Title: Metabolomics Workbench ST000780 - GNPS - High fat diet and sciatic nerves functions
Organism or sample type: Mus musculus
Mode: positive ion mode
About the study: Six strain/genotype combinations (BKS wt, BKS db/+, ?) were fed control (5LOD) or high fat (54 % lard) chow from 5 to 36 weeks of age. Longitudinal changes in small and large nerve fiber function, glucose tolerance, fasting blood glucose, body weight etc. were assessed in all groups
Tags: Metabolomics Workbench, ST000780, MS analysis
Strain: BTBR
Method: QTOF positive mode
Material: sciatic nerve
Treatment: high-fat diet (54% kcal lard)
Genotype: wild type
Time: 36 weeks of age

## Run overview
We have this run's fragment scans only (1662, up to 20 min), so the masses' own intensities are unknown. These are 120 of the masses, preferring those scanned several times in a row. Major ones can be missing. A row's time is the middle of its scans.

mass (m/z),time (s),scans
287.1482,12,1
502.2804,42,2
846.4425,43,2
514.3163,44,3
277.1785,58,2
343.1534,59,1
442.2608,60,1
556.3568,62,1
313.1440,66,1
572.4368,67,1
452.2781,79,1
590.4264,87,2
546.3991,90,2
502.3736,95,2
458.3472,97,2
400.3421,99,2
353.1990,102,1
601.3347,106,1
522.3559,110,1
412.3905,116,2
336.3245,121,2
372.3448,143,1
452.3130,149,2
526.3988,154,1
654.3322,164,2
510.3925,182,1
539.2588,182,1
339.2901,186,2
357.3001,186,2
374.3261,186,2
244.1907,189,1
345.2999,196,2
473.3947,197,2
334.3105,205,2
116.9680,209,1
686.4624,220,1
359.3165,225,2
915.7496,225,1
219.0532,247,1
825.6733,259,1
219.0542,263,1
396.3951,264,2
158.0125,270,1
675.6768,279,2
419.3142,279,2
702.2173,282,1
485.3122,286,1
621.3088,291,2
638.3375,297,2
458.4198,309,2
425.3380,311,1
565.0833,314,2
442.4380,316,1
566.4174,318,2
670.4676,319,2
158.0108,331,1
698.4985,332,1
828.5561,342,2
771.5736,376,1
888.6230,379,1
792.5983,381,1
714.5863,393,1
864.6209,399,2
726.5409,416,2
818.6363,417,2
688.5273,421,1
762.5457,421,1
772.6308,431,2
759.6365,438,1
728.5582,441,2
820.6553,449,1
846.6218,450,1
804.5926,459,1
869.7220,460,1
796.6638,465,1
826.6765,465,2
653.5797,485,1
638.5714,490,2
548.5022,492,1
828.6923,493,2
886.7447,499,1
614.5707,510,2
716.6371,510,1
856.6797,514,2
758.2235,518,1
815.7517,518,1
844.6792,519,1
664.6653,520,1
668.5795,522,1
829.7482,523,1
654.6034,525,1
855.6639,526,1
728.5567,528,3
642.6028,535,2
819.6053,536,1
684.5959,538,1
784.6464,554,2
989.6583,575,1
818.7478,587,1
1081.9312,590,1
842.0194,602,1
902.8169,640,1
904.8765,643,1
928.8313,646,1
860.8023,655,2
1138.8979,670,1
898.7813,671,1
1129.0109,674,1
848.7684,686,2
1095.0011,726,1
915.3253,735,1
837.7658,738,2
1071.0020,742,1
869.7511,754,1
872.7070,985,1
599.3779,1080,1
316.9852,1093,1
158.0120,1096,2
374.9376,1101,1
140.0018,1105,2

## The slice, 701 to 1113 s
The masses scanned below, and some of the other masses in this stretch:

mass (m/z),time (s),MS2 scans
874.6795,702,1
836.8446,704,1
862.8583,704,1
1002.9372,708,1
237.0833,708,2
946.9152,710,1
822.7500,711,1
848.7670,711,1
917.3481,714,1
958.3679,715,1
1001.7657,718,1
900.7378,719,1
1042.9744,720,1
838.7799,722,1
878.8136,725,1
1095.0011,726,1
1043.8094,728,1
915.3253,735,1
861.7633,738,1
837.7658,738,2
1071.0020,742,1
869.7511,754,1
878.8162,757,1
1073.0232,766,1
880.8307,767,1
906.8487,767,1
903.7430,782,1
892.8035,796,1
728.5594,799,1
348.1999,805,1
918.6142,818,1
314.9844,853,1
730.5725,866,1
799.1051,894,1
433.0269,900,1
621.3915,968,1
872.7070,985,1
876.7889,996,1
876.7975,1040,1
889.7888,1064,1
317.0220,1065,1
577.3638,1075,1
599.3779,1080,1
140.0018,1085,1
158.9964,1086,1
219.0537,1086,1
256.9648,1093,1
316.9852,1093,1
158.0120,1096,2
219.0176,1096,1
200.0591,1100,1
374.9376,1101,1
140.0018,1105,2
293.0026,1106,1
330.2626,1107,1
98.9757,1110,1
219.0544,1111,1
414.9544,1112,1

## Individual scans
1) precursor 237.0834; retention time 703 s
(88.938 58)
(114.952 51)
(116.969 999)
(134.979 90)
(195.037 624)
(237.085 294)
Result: Likely inorganic or metal-containing ion.

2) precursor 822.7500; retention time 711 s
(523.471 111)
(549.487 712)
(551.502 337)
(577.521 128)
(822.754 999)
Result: Lipid: TG 48:1 (C51H96O6, [M+NH4]+).

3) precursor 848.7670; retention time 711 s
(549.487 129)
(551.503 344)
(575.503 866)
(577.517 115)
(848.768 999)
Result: [M+NH4]+ of TG 50:2, C53H98O6 (rule-based lipid annotation).

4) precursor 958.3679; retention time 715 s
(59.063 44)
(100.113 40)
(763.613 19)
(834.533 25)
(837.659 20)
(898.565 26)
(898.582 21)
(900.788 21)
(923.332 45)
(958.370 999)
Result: Precursor loses H2O + NH3 to 923.332. Low-mass fragments fit 100.113 C6H14N+.

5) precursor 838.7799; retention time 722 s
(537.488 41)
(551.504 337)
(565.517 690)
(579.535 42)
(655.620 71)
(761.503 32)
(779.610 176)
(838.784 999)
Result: Assigned product ions: 565.517 C36H69O4+, 551.504 C35H67O4+, 537.488 C34H65O4+. TG 49:0, C52H100O6, [M+NH4]+ (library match). Only the total of carbons and double bonds is known.

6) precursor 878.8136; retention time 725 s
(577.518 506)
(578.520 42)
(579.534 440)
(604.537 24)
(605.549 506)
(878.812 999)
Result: Level 3: TG 52:1 | C55H104O6 | [M+NH4]+.

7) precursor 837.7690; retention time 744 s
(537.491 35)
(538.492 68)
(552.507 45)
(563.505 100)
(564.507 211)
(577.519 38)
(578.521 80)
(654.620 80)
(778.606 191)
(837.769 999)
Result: Ion formula probably C51H101N2O6+. This ion alone may not settle the call.

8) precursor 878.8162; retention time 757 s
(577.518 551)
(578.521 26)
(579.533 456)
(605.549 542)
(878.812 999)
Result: Assigned ions: 605.549 C39H73O4+, 579.533 C37H71O4+, 577.518 C37H69O4+. [M+NH4]+ of TG 52:1, C55H104O6 (rule-based lipid annotation).

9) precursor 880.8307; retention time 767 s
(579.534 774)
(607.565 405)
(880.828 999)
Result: Ion C55H110NO6+, likely [M+NH4]+ of C55H106O6; structure open.

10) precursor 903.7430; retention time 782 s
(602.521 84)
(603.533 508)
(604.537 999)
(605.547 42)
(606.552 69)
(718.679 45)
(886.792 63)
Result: Ion formula probably C57H100NaO6+.

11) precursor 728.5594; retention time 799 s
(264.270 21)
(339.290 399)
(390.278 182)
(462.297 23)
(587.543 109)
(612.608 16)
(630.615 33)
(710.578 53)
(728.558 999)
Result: Ion C41H79NO7P+, likely [M+H]+ of C41H78NO7P; structure open.

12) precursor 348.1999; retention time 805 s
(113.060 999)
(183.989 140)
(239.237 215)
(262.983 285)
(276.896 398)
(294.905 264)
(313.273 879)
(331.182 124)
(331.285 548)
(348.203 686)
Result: Tentatively Tetraethylene glycol dimethacrylate, C=C(C)C(=O)OCCOCCOCCOCCOC(=O)C(=C)C or a related isomer (C16H26O7, [M+NH4]+). Much of the strong signal is not assigned to this ion.

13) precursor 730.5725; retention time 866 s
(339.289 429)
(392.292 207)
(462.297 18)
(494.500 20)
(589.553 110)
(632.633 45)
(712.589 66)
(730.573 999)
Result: Assigned product ions: 589.553 C39H73O3+, 339.289 C21H39O3+. Ion C41H81NO7P+, likely [M+H]+ of C41H80NO7P; structure open.

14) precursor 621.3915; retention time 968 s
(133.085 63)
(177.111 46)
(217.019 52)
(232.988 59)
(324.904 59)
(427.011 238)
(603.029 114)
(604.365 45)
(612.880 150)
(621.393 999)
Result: Precursor loses NH3 to 604.365.

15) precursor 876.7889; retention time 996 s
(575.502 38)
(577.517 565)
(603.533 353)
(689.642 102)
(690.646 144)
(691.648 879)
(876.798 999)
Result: Ion formula probably C55H104NO6+. What was isolated is the M+2 isotope of that ion.

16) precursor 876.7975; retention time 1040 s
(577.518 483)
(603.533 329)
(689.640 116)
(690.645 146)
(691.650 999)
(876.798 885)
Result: Ion formula probably C55H104NO6+. What was isolated is the M+2 isotope of that ion.

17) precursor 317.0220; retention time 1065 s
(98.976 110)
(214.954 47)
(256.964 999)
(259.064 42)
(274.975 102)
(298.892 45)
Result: Likely inorganic or metal-containing ion.

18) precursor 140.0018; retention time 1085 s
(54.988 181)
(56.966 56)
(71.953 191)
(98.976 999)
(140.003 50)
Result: Likely inorganic or metal-containing ion.

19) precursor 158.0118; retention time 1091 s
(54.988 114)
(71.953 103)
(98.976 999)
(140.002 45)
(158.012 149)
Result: Likely inorganic or metal-containing ion.

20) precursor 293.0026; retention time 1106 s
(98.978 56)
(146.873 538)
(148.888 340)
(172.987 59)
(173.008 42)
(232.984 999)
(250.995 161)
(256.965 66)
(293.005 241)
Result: Likely inorganic or metal-containing ion.

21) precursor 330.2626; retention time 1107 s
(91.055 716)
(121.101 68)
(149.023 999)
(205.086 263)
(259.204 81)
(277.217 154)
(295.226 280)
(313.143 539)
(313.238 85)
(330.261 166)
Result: Ion formula C18H36NO4+; adduct and structure open.

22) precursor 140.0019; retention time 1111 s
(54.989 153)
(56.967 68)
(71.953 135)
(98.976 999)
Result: Likely inorganic or metal-containing ion.

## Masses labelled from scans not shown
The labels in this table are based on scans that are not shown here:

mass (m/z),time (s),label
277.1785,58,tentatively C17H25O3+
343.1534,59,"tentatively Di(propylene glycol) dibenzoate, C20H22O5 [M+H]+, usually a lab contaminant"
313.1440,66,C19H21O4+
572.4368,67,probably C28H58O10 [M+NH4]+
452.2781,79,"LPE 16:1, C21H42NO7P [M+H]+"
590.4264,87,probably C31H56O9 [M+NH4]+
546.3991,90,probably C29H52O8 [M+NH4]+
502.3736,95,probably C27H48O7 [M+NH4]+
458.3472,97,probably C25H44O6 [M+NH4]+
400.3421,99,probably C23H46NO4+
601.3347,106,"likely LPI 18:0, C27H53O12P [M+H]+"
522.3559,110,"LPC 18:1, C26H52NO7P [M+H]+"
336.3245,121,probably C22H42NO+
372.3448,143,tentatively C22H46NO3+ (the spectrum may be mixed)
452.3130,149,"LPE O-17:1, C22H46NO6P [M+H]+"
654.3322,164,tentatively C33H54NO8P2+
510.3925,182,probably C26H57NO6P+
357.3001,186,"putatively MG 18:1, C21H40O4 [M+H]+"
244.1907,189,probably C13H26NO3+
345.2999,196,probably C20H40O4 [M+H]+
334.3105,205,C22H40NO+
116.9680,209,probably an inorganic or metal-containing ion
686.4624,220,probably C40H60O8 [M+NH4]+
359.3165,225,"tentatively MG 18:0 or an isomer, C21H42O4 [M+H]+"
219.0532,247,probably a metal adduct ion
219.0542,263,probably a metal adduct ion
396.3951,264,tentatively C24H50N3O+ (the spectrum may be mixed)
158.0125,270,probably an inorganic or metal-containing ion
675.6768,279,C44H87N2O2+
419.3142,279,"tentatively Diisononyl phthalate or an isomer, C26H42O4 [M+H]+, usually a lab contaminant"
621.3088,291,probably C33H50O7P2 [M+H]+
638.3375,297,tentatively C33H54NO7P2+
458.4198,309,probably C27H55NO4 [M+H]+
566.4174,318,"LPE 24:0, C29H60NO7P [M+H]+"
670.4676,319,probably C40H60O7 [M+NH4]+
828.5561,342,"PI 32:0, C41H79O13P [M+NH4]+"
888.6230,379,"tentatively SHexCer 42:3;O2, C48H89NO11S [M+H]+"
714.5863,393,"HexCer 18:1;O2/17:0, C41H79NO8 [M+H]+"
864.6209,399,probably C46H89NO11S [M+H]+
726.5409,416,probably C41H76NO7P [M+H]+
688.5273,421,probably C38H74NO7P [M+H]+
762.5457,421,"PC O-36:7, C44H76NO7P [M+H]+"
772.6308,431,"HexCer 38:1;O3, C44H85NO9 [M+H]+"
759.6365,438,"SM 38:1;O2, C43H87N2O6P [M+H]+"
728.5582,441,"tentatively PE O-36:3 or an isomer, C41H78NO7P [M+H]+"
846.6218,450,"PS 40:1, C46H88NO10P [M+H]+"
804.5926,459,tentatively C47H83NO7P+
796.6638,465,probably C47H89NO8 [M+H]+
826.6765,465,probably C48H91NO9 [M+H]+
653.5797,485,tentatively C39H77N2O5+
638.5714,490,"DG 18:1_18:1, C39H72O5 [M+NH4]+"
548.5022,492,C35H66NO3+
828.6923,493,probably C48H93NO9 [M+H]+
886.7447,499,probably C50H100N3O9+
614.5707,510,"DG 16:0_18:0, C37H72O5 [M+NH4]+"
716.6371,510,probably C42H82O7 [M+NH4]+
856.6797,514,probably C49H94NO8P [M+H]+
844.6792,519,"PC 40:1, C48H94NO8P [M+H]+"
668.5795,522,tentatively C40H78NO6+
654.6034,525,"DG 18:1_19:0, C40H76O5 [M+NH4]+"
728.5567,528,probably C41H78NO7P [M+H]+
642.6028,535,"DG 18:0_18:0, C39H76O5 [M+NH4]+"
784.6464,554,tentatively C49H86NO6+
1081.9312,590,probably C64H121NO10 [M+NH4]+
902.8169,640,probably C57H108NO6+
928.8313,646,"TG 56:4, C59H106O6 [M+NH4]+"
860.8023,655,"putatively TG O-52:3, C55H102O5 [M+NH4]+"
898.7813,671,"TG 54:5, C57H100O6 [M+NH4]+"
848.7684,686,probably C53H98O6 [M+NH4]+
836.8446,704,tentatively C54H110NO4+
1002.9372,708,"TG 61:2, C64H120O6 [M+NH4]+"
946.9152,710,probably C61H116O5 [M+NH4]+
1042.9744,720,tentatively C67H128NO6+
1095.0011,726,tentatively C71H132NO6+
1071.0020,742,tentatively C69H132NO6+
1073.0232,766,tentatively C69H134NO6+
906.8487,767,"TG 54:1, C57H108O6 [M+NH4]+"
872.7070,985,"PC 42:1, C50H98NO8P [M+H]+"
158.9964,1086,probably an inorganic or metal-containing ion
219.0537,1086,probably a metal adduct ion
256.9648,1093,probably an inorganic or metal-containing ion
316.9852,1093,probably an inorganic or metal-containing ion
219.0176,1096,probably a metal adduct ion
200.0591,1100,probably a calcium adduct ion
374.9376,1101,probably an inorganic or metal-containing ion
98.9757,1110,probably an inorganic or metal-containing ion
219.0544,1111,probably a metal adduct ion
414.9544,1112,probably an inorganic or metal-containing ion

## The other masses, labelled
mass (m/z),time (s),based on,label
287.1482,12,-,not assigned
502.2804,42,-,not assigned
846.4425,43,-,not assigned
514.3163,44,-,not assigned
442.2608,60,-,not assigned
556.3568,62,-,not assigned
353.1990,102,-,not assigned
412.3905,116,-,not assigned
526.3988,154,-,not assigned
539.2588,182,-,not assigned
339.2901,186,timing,probably [M+H-H2O]+ of the molecule that gives 357.3001 (putatively MG 18:1)
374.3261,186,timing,probably [M+NH4]+ of the molecule that gives 357.3001 (putatively MG 18:1)
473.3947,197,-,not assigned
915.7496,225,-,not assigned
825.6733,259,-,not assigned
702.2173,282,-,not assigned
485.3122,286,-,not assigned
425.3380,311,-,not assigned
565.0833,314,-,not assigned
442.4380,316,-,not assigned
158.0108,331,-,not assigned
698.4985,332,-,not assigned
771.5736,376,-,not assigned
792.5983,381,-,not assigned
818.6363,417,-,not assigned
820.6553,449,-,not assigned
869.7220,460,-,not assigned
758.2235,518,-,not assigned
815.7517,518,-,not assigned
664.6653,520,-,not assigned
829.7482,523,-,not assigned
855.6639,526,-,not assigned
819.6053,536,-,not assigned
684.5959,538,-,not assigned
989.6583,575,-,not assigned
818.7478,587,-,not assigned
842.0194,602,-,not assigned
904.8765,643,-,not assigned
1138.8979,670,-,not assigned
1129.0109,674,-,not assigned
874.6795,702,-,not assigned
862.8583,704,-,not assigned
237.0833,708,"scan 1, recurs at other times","probably an inorganic or metal-containing ion (perhaps background, or a peak's tail)"
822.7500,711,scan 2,"TG 48:1, C51H96O6 [M+NH4]+"
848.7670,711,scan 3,"TG 50:2, C53H98O6 [M+NH4]+"
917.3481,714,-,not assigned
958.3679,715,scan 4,not assigned
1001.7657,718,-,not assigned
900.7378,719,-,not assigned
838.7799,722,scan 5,"putatively TG 49:0, C52H100O6 [M+NH4]+"
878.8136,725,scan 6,"TG 52:1, C55H104O6 [M+NH4]+"
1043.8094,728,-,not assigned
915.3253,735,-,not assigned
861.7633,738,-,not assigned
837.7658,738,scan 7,tentatively C51H101N2O6+
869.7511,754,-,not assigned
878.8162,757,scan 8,"TG 52:1, C55H104O6 [M+NH4]+"
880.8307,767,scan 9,probably C55H106O6 [M+NH4]+
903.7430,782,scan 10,tentatively C57H100NaO6+
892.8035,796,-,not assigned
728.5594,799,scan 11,probably C41H78NO7P [M+H]+
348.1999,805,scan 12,"tentatively Tetraethylene glycol dimethacrylate or an isomer, C16H26O7 [M+NH4]+ (the spectrum may be mixed), usually a lab contaminant"
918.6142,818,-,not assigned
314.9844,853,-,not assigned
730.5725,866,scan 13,probably C41H80NO7P [M+H]+
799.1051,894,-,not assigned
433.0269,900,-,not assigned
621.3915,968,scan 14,not assigned
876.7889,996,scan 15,perhaps an isotope peak of C55H104NO6+
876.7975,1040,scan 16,perhaps an isotope peak of C55H104NO6+
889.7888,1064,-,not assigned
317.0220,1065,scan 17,probably an inorganic or metal-containing ion
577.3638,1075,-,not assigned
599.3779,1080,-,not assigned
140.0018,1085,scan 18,probably an inorganic or metal-containing ion
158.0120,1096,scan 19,probably an inorganic or metal-containing ion
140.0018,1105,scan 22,probably an inorganic or metal-containing ion
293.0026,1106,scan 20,probably an inorganic or metal-containing ion
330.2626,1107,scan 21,probably C18H36NO4+

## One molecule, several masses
- At 186 s, 3 masses probably come from one molecule, putatively MG 18:1 (C21H40O4): 357.3001 [M+H]+, 374.3261 [M+NH4]+ and 339.2901 [M+H-H2O]+.